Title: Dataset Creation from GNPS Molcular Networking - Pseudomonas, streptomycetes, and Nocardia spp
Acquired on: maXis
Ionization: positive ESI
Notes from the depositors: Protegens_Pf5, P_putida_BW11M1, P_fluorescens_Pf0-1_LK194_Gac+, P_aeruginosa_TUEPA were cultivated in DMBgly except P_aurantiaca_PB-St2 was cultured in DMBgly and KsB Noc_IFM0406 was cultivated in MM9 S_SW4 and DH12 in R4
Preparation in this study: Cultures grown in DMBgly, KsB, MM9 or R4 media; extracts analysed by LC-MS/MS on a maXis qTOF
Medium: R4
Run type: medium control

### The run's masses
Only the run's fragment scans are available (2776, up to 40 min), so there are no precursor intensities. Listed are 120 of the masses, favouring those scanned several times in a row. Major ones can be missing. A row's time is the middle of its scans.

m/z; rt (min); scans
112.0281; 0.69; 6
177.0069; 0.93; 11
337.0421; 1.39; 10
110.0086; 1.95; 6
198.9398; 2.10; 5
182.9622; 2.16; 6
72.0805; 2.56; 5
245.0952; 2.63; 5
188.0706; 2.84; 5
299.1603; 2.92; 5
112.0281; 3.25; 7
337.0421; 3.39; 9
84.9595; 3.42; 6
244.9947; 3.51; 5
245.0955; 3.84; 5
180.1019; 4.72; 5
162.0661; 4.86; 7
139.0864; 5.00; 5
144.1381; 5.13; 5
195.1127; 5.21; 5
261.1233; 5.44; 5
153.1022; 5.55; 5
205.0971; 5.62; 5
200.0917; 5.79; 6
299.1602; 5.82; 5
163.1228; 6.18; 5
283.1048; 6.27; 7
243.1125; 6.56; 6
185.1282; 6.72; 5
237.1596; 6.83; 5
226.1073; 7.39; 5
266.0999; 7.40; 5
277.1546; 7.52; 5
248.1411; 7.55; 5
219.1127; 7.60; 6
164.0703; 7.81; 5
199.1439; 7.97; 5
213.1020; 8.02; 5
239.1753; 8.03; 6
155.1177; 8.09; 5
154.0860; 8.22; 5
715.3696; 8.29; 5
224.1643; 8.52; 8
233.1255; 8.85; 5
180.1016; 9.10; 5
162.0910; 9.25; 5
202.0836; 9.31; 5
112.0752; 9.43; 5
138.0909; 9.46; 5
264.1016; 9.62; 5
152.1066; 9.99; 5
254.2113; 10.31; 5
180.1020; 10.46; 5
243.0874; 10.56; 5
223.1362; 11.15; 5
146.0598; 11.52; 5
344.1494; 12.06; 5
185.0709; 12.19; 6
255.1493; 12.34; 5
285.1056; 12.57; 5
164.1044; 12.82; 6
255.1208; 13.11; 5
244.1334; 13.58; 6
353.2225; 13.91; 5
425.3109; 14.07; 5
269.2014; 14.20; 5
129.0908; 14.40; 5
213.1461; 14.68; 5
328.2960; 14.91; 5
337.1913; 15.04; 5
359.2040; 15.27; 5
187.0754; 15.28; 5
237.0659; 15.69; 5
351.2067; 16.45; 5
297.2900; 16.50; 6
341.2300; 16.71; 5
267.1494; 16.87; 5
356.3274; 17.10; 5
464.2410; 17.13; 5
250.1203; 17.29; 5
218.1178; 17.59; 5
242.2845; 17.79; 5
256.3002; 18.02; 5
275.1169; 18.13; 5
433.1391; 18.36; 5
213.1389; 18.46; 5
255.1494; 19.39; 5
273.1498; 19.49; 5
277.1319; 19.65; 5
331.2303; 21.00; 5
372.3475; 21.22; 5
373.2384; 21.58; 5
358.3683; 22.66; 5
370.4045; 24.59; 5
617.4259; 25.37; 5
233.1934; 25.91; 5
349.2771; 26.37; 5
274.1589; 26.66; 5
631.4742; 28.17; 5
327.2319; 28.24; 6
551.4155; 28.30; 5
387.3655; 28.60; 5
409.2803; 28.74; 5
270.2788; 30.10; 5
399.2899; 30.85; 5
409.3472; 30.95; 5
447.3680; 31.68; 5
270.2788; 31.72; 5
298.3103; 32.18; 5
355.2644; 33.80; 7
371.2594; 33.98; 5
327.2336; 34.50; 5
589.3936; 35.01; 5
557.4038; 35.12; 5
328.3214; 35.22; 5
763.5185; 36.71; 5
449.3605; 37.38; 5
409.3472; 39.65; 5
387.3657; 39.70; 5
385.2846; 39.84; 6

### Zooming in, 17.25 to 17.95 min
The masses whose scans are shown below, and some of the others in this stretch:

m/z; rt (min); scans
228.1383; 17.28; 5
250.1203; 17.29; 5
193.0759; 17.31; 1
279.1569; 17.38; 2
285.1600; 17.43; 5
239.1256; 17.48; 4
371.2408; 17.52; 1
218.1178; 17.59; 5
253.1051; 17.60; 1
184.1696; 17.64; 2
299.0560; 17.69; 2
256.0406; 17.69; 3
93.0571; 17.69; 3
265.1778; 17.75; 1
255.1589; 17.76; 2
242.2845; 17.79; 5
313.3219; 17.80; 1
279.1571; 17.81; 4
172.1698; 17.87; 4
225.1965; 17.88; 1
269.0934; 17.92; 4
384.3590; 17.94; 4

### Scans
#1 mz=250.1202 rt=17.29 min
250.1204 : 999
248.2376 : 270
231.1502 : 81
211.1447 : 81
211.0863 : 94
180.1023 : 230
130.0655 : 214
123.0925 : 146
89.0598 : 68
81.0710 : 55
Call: Composition C15H17NNaO+; not identified further. Another ion of the same compound would help confirm this.

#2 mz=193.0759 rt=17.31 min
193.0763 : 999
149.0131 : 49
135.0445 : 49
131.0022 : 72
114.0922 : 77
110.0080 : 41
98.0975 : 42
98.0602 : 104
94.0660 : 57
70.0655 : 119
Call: Composition C13H9N2+; not identified further. Another ion of the same compound would help confirm this.

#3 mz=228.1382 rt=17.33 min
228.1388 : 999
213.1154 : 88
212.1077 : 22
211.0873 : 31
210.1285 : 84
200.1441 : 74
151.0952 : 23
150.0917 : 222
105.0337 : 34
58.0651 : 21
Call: C15H18NO+; most likely C15H17NO as [M+H]+. No structure assigned.
Peak formulas, by exact mass:
58.0651 C3H8N+ loss of C12H10O
105.0337 C7H5O+ loss of C8H13N
150.0917 C9H12NO+ loss of C6H6
200.1441 C14H18N+ loss of CO
210.1285 C15H16N+ loss of H2O
212.1077 C14H14NO+ loss of CH4
213.1154 C14H15NO+•
228.1388 C15H18NO+ precursor

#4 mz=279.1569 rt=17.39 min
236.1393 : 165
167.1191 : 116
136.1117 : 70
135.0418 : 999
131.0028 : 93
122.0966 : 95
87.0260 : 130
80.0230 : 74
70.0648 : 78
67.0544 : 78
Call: Best ion formula, uncertain: C14H24NaO4+.
Peak formulas, by exact mass:
67.0544 C5H7+
135.0418 C6H8NaO2+ loss of C8H16O2

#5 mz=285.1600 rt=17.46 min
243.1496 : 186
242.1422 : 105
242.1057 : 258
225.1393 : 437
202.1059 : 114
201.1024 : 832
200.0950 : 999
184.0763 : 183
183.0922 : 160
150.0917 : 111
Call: C17H21N2O2+; most likely C17H20N2O2 as [M+H]+. No structure assigned.
Peak formulas, by exact mass:
150.0917 C9H12NO+ loss of C8H9NO
183.0922 C12H11N2+ loss of C5H10O2
184.0763 C12H10NO+ loss of C5H11NO
200.0950 C12H12N2O+•
201.1024 C12H13N2O+ loss of C5H8O
225.1393 C15H17N2+ loss of C2H4O2
242.1057 C14H14N2O2+•
242.1422 C15H18N2O+•
243.1496 C15H19N2O+ loss of C2H2O

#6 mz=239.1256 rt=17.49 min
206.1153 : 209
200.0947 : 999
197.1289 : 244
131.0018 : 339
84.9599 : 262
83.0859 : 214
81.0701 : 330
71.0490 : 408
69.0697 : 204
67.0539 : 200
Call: Low-mass fragments fit 83.0859 C6H11+, 81.0701 C6H9+, 69.0697 C5H9+, 67.0539 C5H7+.

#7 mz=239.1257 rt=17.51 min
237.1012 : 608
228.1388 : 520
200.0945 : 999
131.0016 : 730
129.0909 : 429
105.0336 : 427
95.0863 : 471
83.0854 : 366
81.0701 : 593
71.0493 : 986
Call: Low-mass fragments fit 95.0863 C7H11+, 83.0854 C6H11+, 81.0701 C6H9+.

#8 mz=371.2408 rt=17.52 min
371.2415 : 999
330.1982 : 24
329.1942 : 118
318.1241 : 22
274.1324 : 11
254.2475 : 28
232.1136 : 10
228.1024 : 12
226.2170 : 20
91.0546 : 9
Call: Mass differences fit C3H6 to 329.1942. Low-mass fragments fit 91.0546 C7H7+.

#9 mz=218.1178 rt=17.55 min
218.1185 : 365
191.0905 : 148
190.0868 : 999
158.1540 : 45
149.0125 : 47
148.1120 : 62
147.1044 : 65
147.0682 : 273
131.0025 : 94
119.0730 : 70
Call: C13H16NO2+; most likely C13H15NO2 as [M+H]+. No structure assigned.
Peak formulas, by exact mass:
147.0682 C9H9NO+•
148.1120 C10H14N+ loss of C3H2O2
190.0868 C11H12NO2+ loss of C2H4
218.1185 C13H16NO2+ precursor

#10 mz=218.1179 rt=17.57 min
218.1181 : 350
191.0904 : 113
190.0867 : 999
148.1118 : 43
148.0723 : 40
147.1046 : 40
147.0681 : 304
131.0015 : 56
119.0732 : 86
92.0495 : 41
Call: C13H16NO2+; most likely C13H15NO2 as [M+H]+. No structure assigned.
Peak formulas, by exact mass:
92.0495 C6H6N+ loss of C7H10O2
147.0681 C9H9NO+•
148.1118 C10H14N+ loss of C3H2O2
190.0867 C11H12NO2+ loss of C2H4
218.1181 C13H16NO2+ precursor

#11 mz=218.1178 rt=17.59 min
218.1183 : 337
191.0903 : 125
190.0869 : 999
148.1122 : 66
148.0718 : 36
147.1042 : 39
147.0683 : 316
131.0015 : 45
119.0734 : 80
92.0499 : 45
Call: C13H16NO2+; most likely C13H15NO2 as [M+H]+. No structure assigned.
Peak formulas, by exact mass:
92.0499 C6H6N+ loss of C7H10O2
147.0683 C9H9NO+•
148.1122 C10H14N+ loss of C3H2O2
190.0869 C11H12NO2+ loss of C2H4
218.1183 C13H16NO2+ precursor

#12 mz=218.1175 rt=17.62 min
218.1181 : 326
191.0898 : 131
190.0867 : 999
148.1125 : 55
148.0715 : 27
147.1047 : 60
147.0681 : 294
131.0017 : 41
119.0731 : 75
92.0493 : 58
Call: C13H16NO2+; most likely C13H15NO2 as [M+H]+. No structure assigned.
Peak formulas, by exact mass:
92.0493 C6H6N+ loss of C7H10O2
147.0681 C9H9NO+•
148.1125 C10H14N+ loss of C3H2O2
190.0867 C11H12NO2+ loss of C2H4
218.1181 C13H16NO2+ precursor

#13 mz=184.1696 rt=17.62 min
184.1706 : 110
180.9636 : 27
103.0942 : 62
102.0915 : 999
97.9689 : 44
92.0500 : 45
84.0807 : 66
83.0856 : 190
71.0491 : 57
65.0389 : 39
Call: C11H22NO+; most likely C11H21NO as [M+H]+. No structure assigned.
Peak formulas, by exact mass:
71.0491 C4H7O+ loss of C7H15N
83.0856 C6H11+ loss of C5H11NO
84.0807 C5H10N+ loss of C6H12O
102.0915 C5H12NO+ loss of C6H10
184.1706 C11H22NO+ precursor

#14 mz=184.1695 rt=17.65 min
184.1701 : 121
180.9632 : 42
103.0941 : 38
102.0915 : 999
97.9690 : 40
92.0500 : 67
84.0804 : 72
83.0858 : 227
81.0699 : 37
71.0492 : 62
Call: C11H22NO+; most likely C11H21NO as [M+H]+. No structure assigned.
Peak formulas, by exact mass:
71.0492 C4H7O+ loss of C7H15N
83.0858 C6H11+ loss of C5H11NO
84.0804 C5H10N+ loss of C6H12O
102.0915 C5H12NO+ loss of C6H10
184.1701 C11H22NO+ precursor

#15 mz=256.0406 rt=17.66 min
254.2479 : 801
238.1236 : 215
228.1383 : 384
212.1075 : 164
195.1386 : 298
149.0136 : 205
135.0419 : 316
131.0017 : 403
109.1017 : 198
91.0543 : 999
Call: Low-mass fragments fit 91.0543 C7H7+. Possible markers: 91.0543 (benzyl or tropylium).

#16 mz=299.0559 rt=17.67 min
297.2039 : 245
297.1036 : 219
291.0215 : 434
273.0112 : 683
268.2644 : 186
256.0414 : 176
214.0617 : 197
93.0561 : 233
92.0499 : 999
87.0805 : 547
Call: Low-mass fragments fit 92.0499 C6H6N+.

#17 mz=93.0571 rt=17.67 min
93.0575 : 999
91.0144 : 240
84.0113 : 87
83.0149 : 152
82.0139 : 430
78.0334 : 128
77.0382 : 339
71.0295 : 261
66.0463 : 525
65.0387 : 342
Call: Mass differences fit HCN to 66.0463. Low-mass fragments fit 78.0334 C5H4N+, 77.0382 C6H5+, 65.0387 C5H5+.

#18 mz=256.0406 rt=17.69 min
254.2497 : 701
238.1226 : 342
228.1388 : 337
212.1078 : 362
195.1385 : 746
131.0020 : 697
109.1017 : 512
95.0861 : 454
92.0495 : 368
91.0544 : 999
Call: Low-mass fragments fit 92.0495 C6H6N+, 91.0544 C7H7+. Possible markers: 91.0544 (benzyl or tropylium).

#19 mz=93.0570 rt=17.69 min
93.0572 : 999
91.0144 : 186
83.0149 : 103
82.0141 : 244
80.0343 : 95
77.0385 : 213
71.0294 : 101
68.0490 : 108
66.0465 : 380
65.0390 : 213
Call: Mass differences fit HCN to 66.0465. Low-mass fragments fit 77.0385 C6H5+, 65.0390 C5H5+.

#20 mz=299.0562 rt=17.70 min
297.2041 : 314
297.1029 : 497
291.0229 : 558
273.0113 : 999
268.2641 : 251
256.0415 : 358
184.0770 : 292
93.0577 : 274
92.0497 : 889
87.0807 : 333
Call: Low-mass fragments fit 92.0497 C6H6N+.

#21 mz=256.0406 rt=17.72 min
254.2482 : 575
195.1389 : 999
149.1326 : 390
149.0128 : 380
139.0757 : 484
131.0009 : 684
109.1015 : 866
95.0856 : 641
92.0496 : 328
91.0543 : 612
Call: Low-mass fragments fit 92.0496 C6H6N+, 91.0543 C7H7+. Possible markers: 91.0543 (benzyl or tropylium).

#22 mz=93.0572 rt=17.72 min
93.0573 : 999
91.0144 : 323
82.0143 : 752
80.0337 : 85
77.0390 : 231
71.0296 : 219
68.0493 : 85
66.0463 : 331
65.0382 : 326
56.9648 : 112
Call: Mass differences fit HCN to 66.0463. Low-mass fragments fit 77.0390 C6H5+, 65.0382 C5H5+.

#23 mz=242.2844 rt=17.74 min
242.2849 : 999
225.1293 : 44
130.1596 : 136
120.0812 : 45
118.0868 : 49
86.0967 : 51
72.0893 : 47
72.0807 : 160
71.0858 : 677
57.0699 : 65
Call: Composition C16H36N+; not identified further. Likely class: Organonitrogen compounds.
Peak formulas, by exact mass:
57.0699 C4H9+ loss of C12H27N
71.0858 C5H11+ loss of C11H25N
72.0807 C4H10N+ loss of C12H26
86.0967 C5H12N+ loss of C11H24
130.1596 C8H20N+ loss of C8H16
242.2849 C16H36N+ precursor

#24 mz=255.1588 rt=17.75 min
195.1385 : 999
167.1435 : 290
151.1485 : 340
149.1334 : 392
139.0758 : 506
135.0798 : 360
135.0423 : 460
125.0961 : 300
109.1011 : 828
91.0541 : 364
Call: Mass differences fit C2H4O2 to 195.1385, C6H10O4 to 109.1011. Low-mass fragments fit 151.1485 C11H19+, 149.1334 C11H17+, 109.1011 C8H13+, 91.0541 C7H7+. Possible markers: 91.0541 (benzyl or tropylium).

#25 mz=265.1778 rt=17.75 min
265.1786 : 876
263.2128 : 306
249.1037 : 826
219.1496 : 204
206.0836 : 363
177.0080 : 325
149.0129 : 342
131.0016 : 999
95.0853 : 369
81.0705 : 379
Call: Best ion formula, uncertain: C16H25O3+. The call may need more than this one scan. Much of the strong signal is not assigned to this ion.

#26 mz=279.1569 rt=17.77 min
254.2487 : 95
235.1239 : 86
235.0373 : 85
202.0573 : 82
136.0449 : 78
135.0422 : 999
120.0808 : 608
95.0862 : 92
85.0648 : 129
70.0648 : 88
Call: Low-mass fragments fit 120.0808 C8H10N+, 95.0862 C7H11+, 70.0648 C4H8N+. Possible markers: 120.0808 (phenylalanine immonium).

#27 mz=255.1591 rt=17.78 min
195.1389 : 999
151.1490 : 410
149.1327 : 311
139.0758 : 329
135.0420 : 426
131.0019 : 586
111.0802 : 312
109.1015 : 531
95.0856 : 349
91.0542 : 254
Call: Mass differences fit C2H4O2 to 195.1389, C6H10O4 to 109.1015. Low-mass fragments fit 151.1490 C11H19+, 149.1327 C11H17+, 109.1015 C8H13+, 95.0856 C7H11+, 91.0542 C7H7+. Possible markers: 91.0542 (benzyl or tropylium).

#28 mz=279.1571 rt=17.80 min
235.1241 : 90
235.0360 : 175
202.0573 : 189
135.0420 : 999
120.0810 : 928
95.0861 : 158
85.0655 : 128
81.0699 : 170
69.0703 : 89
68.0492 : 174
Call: Low-mass fragments fit 120.0810 C8H10N+, 95.0861 C7H11+, 85.0655 C5H9O+, 81.0699 C6H9+, 69.0703 C5H9+, 68.0492 C4H6N+. Possible markers: 120.0810 (phenylalanine immonium).

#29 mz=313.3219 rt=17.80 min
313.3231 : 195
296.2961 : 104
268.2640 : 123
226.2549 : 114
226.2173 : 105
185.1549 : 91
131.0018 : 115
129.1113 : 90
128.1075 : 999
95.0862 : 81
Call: Best ion formula, uncertain: C19H41N2O+.
Peak formulas, by exact mass:
95.0862 C7H11+
128.1075 C7H14NO+ loss of C12H27N
226.2173 C14H28NO+ loss of C5H13N
268.2640 C17H34NO+ loss of C2H7N
296.2961 C19H38NO+ loss of NH3
313.3231 C19H41N2O+ precursor

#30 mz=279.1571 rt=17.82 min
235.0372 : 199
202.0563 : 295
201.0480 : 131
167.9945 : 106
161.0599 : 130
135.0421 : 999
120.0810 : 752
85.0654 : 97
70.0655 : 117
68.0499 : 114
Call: Low-mass fragments fit 120.0810 C8H10N+, 85.0654 C5H9O+, 70.0655 C4H8N+, 68.0499 C4H6N+. Possible markers: 120.0810 (phenylalanine immonium).

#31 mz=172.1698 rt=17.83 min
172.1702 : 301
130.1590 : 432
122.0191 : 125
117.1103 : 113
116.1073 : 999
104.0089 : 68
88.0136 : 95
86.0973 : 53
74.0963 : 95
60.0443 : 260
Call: [M+H]+ of C10H21NO; best candidate, uncertain: N,N-Dibutylacetamide, CCCCN(CCCC)C(C)=O.
Possible structures for C10H21NO [M+H]+ (probability):
N,N-Dibutylacetamide, CCCCN(CCCC)C(C)=O (0.67)
other (0.33)
Peak formulas, by exact mass:
60.0443 C2H6NO+ loss of C8H16
74.0963 C4H12N+ loss of C6H10O
86.0973 C5H12N+ loss of C5H10O
116.1073 C6H14NO+ loss of C4H8
130.1590 C8H20N+ loss of C2H2O
172.1702 C10H22NO+ precursor

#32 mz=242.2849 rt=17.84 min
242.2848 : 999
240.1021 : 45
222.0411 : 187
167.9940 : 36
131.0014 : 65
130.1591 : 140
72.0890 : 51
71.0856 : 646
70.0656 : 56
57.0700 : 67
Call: Composition C16H36N+; not identified further.
Peak formulas, by exact mass:
57.0700 C4H9+ loss of C12H27N
71.0856 C5H11+ loss of C11H25N
130.1591 C8H20N+ loss of C8H16
242.2848 C16H36N+ precursor

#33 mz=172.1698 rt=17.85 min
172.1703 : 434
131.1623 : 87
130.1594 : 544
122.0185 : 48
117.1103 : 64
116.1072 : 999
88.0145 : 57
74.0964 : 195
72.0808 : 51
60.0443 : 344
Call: [M+H]+ of C10H21NO; best candidate, uncertain: N,N-Dibutylacetamide, CCCCN(CCCC)C(C)=O.
Possible structures for C10H21NO [M+H]+ (probability):
N,N-Dibutylacetamide, CCCCN(CCCC)C(C)=O (0.68)
other (0.32)
Peak formulas, by exact mass:
60.0443 C2H6NO+ loss of C8H16
72.0808 C4H10N+ loss of C6H12O
74.0964 C4H12N+ loss of C6H10O
116.1072 C6H14NO+ loss of C4H8
130.1594 C8H20N+ loss of C2H2O
172.1703 C10H22NO+ precursor

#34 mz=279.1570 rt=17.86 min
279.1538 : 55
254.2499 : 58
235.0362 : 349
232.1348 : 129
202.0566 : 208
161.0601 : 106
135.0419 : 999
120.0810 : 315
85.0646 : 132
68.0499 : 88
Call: Low-mass fragments fit 120.0810 C8H10N+, 68.0499 C4H6N+. Possible markers: 120.0810 (phenylalanine immonium).

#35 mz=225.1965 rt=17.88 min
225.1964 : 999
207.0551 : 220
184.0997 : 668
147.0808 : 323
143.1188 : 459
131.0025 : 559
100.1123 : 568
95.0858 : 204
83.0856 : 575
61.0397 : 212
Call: Best ion formula, uncertain: C13H25N2O+.

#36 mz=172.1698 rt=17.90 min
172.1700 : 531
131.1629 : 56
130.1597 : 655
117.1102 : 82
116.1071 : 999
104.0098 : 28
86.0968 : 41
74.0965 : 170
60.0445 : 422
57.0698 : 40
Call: Likely N,N-Dibutylacetamide, CCCCN(CCCC)C(C)=O (C10H21NO, [M+H]+).
Possible structures for C10H21NO [M+H]+ (probability):
N,N-Dibutylacetamide, CCCCN(CCCC)C(C)=O (0.70)
other (0.30)
Peak formulas, by exact mass:
57.0698 C4H9+ loss of C6H13NO
60.0445 C2H6NO+ loss of C8H16
74.0965 C4H12N+ loss of C6H10O
86.0968 C5H12N+ loss of C5H10O
116.1071 C6H14NO+ loss of C4H8
130.1597 C8H20N+ loss of C2H2O
172.1700 C10H22NO+ precursor

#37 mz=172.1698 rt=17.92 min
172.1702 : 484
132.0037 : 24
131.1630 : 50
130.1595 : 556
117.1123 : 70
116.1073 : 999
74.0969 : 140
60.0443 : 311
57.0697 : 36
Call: Likely N,N-Dibutylacetamide, CCCCN(CCCC)C(C)=O (C10H21NO, [M+H]+).
Possible structures for C10H21NO [M+H]+ (probability):
N,N-Dibutylacetamide, CCCCN(CCCC)C(C)=O (0.70)
other (0.30)
Peak formulas, by exact mass:
60.0443 C2H6NO+ loss of C8H16
74.0969 C4H12N+ loss of C6H10O
116.1073 C6H14NO+ loss of C4H8
130.1595 C8H20N+ loss of C2H2O
172.1702 C10H22NO+ precursor

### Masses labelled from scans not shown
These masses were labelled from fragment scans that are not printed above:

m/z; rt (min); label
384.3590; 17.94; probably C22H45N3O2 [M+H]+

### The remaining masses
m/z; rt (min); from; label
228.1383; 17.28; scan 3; probably C15H17NO [M+H]+
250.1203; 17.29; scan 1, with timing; probably [M+Na]+ of the molecule that gives 228.1383 (C15H17NO)
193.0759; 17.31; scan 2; probably C13H9N2+
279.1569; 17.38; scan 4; tentatively C14H24NaO4+
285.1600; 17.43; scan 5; probably C17H20N2O2 [M+H]+
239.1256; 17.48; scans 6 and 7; unknown
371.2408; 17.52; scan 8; unknown
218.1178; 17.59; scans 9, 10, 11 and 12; probably C13H15NO2 [M+H]+
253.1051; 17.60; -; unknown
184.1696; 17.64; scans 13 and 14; probably C11H21NO [M+H]+
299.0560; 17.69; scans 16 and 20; unknown
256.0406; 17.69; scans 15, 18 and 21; unknown
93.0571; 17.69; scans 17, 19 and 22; unknown
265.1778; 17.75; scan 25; tentatively C16H25O3+ (the spectrum may be mixed)
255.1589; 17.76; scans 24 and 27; unknown
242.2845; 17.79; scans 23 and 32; C16H36N+
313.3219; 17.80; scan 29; tentatively C19H41N2O+
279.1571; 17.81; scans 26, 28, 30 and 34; unknown
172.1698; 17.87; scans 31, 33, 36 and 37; likely N,N-Dibutylacetamide, C10H21NO [M+H]+, usually a lab contaminant
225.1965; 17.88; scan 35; tentatively C13H25N2O+
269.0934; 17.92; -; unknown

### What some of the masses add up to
- At 17.28 min, 2 masses probably come from one molecule, C15H17NO: 228.1383 [M+H]+ and 250.1203 [M+Na]+.